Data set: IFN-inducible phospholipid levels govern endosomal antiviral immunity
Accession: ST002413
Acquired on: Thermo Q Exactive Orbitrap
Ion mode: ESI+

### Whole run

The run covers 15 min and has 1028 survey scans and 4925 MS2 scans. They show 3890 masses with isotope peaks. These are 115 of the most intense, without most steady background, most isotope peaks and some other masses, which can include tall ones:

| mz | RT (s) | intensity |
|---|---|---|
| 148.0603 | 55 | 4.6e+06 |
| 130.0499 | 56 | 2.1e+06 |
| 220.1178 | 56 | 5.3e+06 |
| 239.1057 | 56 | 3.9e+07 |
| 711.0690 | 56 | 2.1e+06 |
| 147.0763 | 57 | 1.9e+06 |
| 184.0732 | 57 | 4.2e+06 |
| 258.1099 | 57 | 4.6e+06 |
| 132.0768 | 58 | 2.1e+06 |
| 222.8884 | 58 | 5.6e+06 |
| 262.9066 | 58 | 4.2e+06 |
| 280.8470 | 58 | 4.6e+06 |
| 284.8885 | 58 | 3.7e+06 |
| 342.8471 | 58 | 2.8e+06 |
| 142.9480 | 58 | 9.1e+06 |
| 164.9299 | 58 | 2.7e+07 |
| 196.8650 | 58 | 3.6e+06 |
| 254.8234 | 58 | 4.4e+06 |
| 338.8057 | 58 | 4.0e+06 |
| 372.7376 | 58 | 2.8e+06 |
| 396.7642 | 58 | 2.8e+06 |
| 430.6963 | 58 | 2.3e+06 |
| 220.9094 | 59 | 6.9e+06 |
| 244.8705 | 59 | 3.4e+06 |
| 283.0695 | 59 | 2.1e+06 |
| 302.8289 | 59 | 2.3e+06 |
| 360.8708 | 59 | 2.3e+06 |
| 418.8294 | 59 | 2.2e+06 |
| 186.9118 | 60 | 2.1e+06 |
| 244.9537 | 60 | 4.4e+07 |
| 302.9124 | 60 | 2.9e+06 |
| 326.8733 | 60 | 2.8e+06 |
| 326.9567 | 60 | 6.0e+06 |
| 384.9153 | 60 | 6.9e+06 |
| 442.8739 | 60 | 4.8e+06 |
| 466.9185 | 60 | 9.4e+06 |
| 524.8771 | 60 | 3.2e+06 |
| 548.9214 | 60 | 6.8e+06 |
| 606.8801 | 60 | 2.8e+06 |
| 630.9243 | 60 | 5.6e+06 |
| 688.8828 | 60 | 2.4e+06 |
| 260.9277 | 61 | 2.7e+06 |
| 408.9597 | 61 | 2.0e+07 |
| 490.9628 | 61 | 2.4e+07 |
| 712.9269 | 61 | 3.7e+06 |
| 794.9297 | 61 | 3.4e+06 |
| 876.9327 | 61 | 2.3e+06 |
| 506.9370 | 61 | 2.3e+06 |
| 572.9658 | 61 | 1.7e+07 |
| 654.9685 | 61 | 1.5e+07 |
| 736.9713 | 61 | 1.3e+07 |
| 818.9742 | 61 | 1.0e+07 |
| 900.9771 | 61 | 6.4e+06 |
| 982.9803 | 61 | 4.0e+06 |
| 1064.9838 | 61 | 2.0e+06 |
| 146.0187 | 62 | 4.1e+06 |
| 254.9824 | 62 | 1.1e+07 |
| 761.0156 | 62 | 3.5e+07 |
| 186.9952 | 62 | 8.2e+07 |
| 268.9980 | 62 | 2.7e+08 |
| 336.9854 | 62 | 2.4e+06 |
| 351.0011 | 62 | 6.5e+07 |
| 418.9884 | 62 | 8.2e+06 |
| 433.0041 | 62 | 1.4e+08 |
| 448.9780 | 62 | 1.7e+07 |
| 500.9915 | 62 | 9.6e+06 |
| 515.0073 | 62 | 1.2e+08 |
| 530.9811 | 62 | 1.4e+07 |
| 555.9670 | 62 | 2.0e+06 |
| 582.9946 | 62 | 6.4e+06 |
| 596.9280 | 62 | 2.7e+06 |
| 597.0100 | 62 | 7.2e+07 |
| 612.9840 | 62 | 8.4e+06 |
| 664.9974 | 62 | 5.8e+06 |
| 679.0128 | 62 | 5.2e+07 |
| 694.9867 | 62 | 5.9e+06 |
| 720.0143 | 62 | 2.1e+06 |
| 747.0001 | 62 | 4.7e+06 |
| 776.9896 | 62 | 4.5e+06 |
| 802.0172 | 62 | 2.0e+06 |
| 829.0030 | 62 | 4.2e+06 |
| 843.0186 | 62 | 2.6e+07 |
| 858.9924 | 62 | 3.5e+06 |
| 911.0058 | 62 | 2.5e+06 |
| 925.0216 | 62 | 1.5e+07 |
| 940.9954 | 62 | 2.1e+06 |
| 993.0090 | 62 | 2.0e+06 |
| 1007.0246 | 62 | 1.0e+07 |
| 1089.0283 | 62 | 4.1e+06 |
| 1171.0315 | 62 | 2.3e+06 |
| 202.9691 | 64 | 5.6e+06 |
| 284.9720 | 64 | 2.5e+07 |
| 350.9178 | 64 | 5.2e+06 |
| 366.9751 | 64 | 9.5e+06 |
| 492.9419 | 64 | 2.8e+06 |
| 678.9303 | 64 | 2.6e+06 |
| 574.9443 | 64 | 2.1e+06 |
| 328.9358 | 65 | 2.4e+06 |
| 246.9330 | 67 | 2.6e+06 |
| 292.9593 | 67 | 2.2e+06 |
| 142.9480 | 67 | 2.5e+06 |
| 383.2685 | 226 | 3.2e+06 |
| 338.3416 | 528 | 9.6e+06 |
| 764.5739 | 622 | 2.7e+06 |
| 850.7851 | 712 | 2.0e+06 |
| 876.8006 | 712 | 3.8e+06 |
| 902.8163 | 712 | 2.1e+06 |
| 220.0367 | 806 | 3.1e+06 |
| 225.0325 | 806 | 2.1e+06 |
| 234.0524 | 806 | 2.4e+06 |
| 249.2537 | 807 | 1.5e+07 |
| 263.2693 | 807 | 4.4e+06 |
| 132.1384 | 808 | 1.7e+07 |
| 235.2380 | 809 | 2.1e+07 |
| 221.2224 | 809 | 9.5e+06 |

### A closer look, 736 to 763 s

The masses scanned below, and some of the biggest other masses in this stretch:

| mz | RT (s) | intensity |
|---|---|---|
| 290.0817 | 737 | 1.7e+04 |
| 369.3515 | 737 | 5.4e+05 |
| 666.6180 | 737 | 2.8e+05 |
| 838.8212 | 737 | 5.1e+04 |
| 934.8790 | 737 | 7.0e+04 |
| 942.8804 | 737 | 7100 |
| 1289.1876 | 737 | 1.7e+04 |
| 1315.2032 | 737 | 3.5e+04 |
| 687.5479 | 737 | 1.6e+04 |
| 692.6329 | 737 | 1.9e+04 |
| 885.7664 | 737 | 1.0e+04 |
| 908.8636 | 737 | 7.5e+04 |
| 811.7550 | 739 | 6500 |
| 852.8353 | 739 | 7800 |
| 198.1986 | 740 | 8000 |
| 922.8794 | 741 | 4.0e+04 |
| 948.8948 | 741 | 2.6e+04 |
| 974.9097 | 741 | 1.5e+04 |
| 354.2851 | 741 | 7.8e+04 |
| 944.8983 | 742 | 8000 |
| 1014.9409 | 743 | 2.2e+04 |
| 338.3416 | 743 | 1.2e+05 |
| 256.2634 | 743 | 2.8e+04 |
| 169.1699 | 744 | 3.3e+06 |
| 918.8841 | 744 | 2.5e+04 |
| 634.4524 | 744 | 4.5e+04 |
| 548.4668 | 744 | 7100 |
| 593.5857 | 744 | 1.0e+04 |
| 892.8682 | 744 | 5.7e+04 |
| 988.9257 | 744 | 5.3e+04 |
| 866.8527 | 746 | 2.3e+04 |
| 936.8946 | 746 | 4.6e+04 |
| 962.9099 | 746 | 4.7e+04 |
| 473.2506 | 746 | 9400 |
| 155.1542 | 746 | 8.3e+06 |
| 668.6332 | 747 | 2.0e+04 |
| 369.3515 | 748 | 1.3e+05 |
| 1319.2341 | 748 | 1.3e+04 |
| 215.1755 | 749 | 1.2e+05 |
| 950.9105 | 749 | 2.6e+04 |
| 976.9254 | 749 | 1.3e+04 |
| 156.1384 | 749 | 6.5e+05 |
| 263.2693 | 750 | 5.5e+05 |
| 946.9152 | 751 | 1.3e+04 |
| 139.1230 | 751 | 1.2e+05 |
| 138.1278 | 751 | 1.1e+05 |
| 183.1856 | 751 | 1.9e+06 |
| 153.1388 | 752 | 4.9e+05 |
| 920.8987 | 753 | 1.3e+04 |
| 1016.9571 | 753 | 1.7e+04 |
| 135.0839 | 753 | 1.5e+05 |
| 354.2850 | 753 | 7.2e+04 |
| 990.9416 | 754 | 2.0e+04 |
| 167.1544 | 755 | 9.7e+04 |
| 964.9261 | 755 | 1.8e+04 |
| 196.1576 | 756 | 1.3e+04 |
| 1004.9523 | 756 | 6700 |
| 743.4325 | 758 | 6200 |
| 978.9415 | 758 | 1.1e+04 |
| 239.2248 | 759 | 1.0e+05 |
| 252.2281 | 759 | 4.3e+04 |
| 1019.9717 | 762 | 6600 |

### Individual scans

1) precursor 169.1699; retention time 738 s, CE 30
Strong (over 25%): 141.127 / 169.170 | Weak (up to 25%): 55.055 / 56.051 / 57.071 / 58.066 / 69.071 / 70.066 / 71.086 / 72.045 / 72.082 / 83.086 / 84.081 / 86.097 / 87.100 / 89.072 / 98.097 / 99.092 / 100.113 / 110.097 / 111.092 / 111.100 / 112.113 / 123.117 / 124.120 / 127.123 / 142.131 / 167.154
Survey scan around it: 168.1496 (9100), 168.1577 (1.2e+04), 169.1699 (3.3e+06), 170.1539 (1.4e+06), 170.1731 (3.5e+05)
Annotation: Best ion formula, uncertain: C10H21N2+.
Fragment ions: 169.170 = C10H21N2+ (precursor); 127.123 = C7H15N2+; 123.117 = C9H15+; 112.113 = C7H14N+; 111.092 = C6H11N2+; 110.097 = C7H12N+; 100.113 = C6H14N+; 99.092 = C5H11N2+; 98.097 = C6H12N+; 86.097 = C5H12N+; 84.081 = C5H10N+; 83.086 = C6H11+; 72.082 = C4H10N+; 71.086 = C5H11+; 70.066 = C4H8N+; 69.071 = C5H9+; 58.066 = C3H8N+; 57.071 = C4H9+; 56.051 = C3H6N+; 55.055 = C4H7+

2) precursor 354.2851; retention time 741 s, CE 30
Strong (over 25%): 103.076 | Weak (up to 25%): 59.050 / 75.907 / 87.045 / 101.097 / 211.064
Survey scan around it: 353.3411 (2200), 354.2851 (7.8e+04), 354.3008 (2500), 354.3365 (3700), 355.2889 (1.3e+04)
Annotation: C17H40NO6+; most likely C17H36O6 as [M+NH4]+. No structure assigned. Class: Organooxygen compounds.
Fragment ions: 103.076 = C5H11O2+; 101.097 = C6H13O+; 87.045 = C4H7O2+; 59.050 = C3H7O+
Structure candidates for C17H36O6 [M+NH4]+, most likely first: CCCCOCCOCCOCOCCOCCOCCCC: 0.40; not listed: 0.60

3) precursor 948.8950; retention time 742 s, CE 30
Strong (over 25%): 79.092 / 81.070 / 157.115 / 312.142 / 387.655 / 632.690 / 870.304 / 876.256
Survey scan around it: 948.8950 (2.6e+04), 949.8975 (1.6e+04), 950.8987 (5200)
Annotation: Best ion formula, uncertain: C60H118NO6+. This scan alone may not settle the call. Much of the strong signal is not assigned to this ion.

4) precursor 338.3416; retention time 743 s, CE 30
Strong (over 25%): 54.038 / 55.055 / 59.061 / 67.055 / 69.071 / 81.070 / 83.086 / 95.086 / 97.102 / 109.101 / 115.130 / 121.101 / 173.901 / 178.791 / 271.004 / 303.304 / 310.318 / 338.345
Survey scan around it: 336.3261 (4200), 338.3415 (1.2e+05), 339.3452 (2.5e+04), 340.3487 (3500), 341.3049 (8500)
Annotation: The ion is C22H44NO+.
Fragment ions: 338.345 = C22H44NO+ (precursor); 121.101 = C9H13+; 109.101 = C8H13+; 97.102 = C7H13+; 95.086 = C7H11+; 83.086 = C6H11+; 81.070 = C6H9+; 69.071 = C5H9+; 67.055 = C5H7+; 55.055 = C4H7+

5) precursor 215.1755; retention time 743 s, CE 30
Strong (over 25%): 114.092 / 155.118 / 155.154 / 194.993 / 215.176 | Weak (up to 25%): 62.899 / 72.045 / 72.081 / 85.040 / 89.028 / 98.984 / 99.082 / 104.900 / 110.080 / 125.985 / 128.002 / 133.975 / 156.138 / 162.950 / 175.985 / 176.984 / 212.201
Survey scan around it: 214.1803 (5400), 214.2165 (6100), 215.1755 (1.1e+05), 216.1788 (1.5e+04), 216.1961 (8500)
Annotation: C11H23N2O2+; most likely C11H22N2O2 as [M+H]+. No structure assigned.
Fragment ions: 215.176 = C11H23N2O2+ (precursor); 155.154 = C9H19N2+; 155.118 = C8H15N2O+; 114.092 = C6H12NO+; 99.082 = C6H11O+; 85.040 = C3H5N2O+; 72.081 = C4H10N+; 72.045 = C3H6NO+
Structure candidates for C11H22N2O2 [M+H]+, most likely first: CC(=O)CC(C)NCCCCNC(C)=O: 0.11; N-(4-acetamidobutyl)pentanamide, CCCCC(=O)NCCCCNC(C)=O (in silico): 0.06; not listed: 0.83

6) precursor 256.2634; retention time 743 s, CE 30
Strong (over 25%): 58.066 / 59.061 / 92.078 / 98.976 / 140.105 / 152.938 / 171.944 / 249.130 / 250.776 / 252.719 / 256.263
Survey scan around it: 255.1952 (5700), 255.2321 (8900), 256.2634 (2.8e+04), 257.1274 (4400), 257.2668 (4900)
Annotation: The ion is C16H34NO+. This scan alone may not settle the call. Much of the strong signal is not assigned to this ion.

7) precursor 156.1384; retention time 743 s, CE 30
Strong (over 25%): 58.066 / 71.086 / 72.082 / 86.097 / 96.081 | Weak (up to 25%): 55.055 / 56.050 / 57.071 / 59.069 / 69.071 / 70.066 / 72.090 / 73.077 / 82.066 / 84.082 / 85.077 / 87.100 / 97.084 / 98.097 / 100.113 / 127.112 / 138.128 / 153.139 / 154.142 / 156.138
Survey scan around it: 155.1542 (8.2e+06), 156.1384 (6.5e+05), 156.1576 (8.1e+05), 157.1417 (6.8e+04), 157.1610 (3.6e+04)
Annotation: C9H18NO+; most likely C9H17NO as [M+H]+. No structure assigned.
Fragment ions: 156.138 = C9H18NO+ (precursor); 138.128 = C9H16N+; 98.097 = C6H12N+; 96.081 = C6H10N+; 86.097 = C5H12N+; 84.082 = C5H10N+; 82.066 = C5H8N+; 72.082 = C4H10N+; 71.086 = C5H11+; 70.066 = C4H8N+; 58.066 = C3H8N+; 57.071 = C4H9+; 56.050 = C3H6N+; 55.055 = C4H7+

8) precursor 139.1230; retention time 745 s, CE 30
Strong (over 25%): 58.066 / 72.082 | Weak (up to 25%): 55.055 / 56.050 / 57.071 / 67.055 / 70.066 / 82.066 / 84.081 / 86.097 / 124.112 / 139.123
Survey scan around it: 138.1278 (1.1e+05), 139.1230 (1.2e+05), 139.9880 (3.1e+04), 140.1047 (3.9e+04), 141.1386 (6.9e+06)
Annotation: The ion is C8H15N2+.
Fragment ions: 139.123 = C8H15N2+ (precursor); 84.081 = C5H10N+; 72.082 = C4H10N+; 70.066 = C4H8N+; 58.066 = C3H8N+; 57.071 = C4H9+; 56.050 = C3H6N+

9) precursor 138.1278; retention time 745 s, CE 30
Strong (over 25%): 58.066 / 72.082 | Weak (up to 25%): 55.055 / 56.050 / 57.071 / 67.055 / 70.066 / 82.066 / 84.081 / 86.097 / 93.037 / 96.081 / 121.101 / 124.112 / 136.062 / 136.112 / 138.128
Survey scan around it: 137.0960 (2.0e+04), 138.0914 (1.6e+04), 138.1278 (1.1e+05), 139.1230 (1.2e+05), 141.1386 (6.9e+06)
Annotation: The ion is C9H16N+.
Fragment ions: 138.128 = C9H16N+ (precursor); 84.081 = C5H10N+; 72.082 = C4H10N+; 70.066 = C4H8N+; 58.066 = C3H8N+; 57.071 = C4H9+; 56.050 = C3H6N+

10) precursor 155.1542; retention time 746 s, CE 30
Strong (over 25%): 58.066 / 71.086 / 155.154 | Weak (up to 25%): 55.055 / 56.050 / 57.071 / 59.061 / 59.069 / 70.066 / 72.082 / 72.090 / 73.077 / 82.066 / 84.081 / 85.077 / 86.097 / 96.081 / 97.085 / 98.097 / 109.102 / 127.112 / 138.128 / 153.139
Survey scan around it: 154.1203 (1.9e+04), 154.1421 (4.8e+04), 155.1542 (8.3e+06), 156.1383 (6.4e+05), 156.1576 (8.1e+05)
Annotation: The ion is C9H19N2+.
Fragment ions: 155.154 = C9H19N2+ (precursor); 138.128 = C9H16N+; 98.097 = C6H12N+; 96.081 = C6H10N+; 86.097 = C5H12N+; 84.081 = C5H10N+; 82.066 = C5H8N+; 72.082 = C4H10N+; 71.086 = C5H11+; 70.066 = C4H8N+; 58.066 = C3H8N+; 57.071 = C4H9+; 56.050 = C3H6N+

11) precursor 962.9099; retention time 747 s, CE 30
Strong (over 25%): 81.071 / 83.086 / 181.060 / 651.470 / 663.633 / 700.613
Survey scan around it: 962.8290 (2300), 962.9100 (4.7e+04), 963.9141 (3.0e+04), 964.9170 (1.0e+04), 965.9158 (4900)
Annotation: Best ion formula, uncertain: C61H120NO6+.
Fragment ions: 663.633 = C43H83O4+; 83.086 = C6H11+; 81.071 = C6H9+

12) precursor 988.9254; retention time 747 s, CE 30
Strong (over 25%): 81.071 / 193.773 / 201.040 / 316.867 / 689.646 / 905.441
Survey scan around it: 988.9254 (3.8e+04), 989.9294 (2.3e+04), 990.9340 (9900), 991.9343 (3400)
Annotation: Best ion formula, uncertain: C63H122NO6+. Much of the strong signal is not assigned to this ion.

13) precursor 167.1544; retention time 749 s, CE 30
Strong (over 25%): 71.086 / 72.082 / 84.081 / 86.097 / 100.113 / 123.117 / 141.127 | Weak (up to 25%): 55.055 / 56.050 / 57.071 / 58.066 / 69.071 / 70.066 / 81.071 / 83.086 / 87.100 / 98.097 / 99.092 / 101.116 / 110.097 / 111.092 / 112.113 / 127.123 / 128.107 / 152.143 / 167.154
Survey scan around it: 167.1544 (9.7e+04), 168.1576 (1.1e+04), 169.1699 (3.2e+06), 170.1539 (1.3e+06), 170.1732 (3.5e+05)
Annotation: The ion is C10H19N2+.
Fragment ions: 167.154 = C10H19N2+ (precursor); 127.123 = C7H15N2+; 123.117 = C9H15+; 111.092 = C6H11N2+; 110.097 = C7H12N+; 100.113 = C6H14N+; 99.092 = C5H11N2+; 98.097 = C6H12N+; 86.097 = C5H12N+; 84.081 = C5H10N+; 83.086 = C6H11+; 72.082 = C4H10N+; 71.086 = C5H11+; 70.066 = C4H8N+; 69.071 = C5H9+; 57.071 = C4H9+; 56.050 = C3H6N+; 55.055 = C4H7+

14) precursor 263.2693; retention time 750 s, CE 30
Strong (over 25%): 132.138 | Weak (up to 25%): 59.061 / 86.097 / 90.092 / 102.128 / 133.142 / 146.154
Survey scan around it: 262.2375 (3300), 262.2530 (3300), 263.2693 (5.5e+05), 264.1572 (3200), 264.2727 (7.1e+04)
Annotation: The ion is C14H35N2O2+. Class: Organonitrogen compounds. This ion alone may not settle the call.
Fragment ions: 146.154 = C8H20NO+; 132.138 = C7H18NO+

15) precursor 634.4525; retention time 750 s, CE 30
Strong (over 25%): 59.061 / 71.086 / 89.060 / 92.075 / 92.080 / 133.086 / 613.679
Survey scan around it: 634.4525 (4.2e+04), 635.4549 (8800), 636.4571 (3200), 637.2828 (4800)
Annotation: Nonoxynol-9, CCCCCCCCCc1ccc(OCCOCCOCCOCCOCCOCCOCCOCCOCCO)cc1 or a close isomer (C33H60O10, [M+NH4]+). Class: Phenol ethers.
Fragment ions: 133.086 = C6H13O3+; 89.060 = C4H9O2+; 71.086 = C5H11+
Structure candidates for C33H60O10 [M+NH4]+, most likely first: Nonoxynol-9, CCCCCCCCCc1ccc(OCCOCCOCCOCCOCCOCCOCCOCCOCCO)cc1: 0.43; not listed: 0.57

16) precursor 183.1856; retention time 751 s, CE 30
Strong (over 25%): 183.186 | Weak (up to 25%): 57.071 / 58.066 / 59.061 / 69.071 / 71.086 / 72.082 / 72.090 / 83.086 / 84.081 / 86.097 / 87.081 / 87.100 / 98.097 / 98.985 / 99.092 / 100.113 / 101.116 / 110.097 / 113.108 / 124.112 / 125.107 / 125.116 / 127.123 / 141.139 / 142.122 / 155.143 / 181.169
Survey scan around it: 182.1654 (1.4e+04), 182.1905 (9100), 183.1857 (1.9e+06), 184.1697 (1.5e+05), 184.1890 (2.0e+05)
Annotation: The ion is C11H23N2+.
Fragment ions: 183.186 = C11H23N2+ (precursor); 141.139 = C8H17N2+; 127.123 = C7H15N2+; 125.107 = C7H13N2+; 124.112 = C8H14N+; 113.108 = C6H13N2+; 100.113 = C6H14N+; 99.092 = C5H11N2+; 98.097 = C6H12N+; 86.097 = C5H12N+; 84.081 = C5H10N+; 83.086 = C6H11+; 72.082 = C4H10N+; 71.086 = C5H11+; 69.071 = C5H9+; 59.061 = C2H7N2+; 58.066 = C3H8N+; 57.071 = C4H9+

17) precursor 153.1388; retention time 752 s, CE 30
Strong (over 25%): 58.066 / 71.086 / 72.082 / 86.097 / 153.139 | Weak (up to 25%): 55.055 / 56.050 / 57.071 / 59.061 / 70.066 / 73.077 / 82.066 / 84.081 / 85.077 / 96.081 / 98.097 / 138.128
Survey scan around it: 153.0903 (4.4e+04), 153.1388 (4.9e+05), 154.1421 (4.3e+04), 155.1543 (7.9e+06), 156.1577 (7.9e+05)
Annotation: The ion is C9H17N2+.
Fragment ions: 153.139 = C9H17N2+ (precursor); 98.097 = C6H12N+; 96.081 = C6H10N+; 86.097 = C5H12N+; 84.081 = C5H10N+; 72.082 = C4H10N+; 71.086 = C5H11+; 70.066 = C4H8N+; 58.066 = C3H8N+; 57.071 = C4H9+; 56.050 = C3H6N+

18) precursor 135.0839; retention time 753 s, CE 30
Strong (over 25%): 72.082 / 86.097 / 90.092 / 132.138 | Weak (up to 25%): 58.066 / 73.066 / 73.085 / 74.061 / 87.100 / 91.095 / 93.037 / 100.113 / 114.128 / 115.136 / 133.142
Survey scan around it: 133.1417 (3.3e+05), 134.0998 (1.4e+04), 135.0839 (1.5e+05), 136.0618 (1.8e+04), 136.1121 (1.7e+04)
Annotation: Low-mass fragments fit 73.066 C4H9O+, 72.082 C4H10N+. Formula: undetermined. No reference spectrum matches.

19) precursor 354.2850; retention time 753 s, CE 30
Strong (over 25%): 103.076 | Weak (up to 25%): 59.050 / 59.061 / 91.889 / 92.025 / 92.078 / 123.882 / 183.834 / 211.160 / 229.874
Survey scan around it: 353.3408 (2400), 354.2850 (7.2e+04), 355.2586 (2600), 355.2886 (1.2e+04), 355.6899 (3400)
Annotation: C17H40NO6+; most likely C17H36O6 as [M+NH4]+. No structure assigned. Class: Organooxygen compounds. This scan alone may not settle the call.
Fragment ions: 103.076 = C5H11O2+; 59.050 = C3H7O+
Structure candidates for C17H36O6 [M+NH4]+, most likely first: CCCCOCCOCCOCOCCOCCOCCCC: 0.38; not listed: 0.62

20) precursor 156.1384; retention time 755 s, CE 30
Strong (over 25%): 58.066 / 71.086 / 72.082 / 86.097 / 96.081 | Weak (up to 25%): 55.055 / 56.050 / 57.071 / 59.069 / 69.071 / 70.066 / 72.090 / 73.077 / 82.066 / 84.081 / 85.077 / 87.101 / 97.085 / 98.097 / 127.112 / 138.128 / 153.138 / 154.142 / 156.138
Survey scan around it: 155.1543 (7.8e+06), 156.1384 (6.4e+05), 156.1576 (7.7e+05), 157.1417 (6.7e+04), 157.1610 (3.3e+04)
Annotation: C9H18NO+; most likely C9H17NO as [M+H]+. No structure assigned.
Fragment ions: 156.138 = C9H18NO+ (precursor); 138.128 = C9H16N+; 98.097 = C6H12N+; 96.081 = C6H10N+; 86.097 = C5H12N+; 84.081 = C5H10N+; 82.066 = C5H8N+; 72.082 = C4H10N+; 71.086 = C5H11+; 70.066 = C4H8N+; 58.066 = C3H8N+; 57.071 = C4H9+; 56.050 = C3H6N+

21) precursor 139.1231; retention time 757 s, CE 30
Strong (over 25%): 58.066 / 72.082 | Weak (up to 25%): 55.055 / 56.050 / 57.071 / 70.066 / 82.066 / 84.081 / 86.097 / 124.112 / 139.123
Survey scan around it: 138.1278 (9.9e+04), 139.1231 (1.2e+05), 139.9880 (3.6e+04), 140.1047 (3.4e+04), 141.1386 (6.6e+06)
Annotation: The ion is C8H15N2+.
Fragment ions: 139.123 = C8H15N2+ (precursor); 86.097 = C5H12N+; 84.081 = C5H10N+; 72.082 = C4H10N+; 70.066 = C4H8N+; 58.066 = C3H8N+; 57.071 = C4H9+; 56.050 = C3H6N+

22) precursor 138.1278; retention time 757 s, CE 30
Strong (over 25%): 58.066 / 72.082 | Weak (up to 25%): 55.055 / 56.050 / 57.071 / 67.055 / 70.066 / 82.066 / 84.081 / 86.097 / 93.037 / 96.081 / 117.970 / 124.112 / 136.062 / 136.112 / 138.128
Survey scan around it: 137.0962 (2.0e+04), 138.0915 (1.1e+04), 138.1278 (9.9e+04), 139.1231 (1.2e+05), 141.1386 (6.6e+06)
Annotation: The ion is C9H16N+.
Fragment ions: 138.128 = C9H16N+ (precursor); 124.112 = C8H14N+; 84.081 = C5H10N+; 72.082 = C4H10N+; 70.066 = C4H8N+; 58.066 = C3H8N+; 57.071 = C4H9+; 56.050 = C3H6N+

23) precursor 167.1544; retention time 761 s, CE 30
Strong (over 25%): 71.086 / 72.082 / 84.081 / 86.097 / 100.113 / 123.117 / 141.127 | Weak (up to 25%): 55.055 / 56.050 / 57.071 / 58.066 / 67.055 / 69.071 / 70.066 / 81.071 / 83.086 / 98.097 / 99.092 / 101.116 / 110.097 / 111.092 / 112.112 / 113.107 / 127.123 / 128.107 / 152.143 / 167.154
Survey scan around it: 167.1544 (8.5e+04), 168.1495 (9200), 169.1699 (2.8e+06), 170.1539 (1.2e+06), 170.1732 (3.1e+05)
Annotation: The ion is C10H19N2+.
Fragment ions: 167.154 = C10H19N2+ (precursor); 127.123 = C7H15N2+; 123.117 = C9H15+; 112.112 = C7H14N+; 111.092 = C6H11N2+; 110.097 = C7H12N+; 100.113 = C6H14N+; 99.092 = C5H11N2+; 98.097 = C6H12N+; 86.097 = C5H12N+; 84.081 = C5H10N+; 83.086 = C6H11+; 72.082 = C4H10N+; 71.086 = C5H11+; 70.066 = C4H8N+; 69.071 = C5H9+; 58.066 = C3H8N+; 57.071 = C4H9+; 56.050 = C3H6N+; 55.055 = C4H7+

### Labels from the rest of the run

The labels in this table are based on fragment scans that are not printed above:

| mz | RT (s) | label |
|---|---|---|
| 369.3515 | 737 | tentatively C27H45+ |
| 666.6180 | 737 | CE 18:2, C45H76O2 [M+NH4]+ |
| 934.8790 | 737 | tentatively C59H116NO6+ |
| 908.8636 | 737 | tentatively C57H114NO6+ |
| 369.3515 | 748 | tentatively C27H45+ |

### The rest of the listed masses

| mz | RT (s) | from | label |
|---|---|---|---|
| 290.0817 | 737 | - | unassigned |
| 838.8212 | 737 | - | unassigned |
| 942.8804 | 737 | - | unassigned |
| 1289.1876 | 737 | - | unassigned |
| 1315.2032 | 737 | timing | probably [2M+NH4]+ of the molecule that gives 666.6180 (CE 18:2) |
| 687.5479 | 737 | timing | probably [M+K]+ of the molecule that gives 666.6180 (CE 18:2) |
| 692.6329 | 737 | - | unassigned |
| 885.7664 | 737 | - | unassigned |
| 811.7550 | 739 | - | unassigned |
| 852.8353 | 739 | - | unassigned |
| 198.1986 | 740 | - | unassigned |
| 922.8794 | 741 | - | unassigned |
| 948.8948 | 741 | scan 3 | tentatively C60H118NO6+ (the spectrum may be mixed) |
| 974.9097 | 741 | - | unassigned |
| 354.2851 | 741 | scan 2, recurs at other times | probably C17H36O6 [M+NH4]+ (perhaps background, or a peak's tail) |
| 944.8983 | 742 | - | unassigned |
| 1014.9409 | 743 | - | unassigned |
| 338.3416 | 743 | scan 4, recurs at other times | C22H44NO+ (perhaps background, or a peak's tail) |
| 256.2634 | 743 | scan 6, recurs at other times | probably C16H34NO+ (the spectrum may be mixed) (perhaps background, or a peak's tail) |
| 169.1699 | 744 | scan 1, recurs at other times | tentatively C10H21N2+ (perhaps background, or a peak's tail) |
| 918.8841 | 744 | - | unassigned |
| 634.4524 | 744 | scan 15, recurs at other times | Nonoxynol-9 or an isomer, C33H60O10 [M+NH4]+, usually a lab contaminant (perhaps background, or a peak's tail) |
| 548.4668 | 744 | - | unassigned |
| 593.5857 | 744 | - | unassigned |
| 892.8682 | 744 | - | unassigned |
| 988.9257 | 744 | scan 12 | tentatively C63H122NO6+ (the spectrum may be mixed) |
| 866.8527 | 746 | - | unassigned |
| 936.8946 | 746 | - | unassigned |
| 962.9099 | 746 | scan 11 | tentatively C61H120NO6+ |
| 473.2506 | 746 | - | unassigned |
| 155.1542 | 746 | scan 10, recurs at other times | C9H19N2+ (perhaps background, or a peak's tail) |
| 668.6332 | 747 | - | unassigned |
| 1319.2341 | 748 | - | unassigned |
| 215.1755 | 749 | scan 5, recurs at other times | probably C11H22N2O2 [M+H]+ (perhaps background, or a peak's tail) |
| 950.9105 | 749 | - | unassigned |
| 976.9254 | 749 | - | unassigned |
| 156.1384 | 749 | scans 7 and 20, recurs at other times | probably C9H17NO [M+H]+ (perhaps background, or a peak's tail) |
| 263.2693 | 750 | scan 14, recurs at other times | probably C14H35N2O2+ (perhaps background, or a peak's tail) |
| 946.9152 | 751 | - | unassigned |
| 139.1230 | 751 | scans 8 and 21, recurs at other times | C8H15N2+ (perhaps background, or a peak's tail) |
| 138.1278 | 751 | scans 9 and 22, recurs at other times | C9H16N+ (perhaps background, or a peak's tail) |
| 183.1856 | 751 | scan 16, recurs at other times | C11H23N2+ (perhaps background, or a peak's tail) |
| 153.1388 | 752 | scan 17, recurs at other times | C9H17N2+ (perhaps background, or a peak's tail) |
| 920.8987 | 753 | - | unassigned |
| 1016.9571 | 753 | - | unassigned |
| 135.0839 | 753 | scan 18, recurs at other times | unassigned (perhaps background, or a peak's tail) |
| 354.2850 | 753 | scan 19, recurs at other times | probably C17H36O6 [M+NH4]+ (perhaps background, or a peak's tail) |
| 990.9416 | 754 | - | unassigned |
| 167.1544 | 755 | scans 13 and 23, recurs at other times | C10H19N2+ (perhaps background, or a peak's tail) |
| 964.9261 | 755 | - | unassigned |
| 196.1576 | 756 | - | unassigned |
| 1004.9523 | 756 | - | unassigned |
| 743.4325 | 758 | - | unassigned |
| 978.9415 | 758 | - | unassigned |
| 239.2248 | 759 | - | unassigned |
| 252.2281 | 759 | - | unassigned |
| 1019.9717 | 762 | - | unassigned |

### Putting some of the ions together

- At 737 s, 3 masses probably come from one molecule, CE 18:2 (C45H76O2): 666.6180 [M+NH4]+, 687.5479 [M+K]+ and 1315.2032 [2M+NH4]+.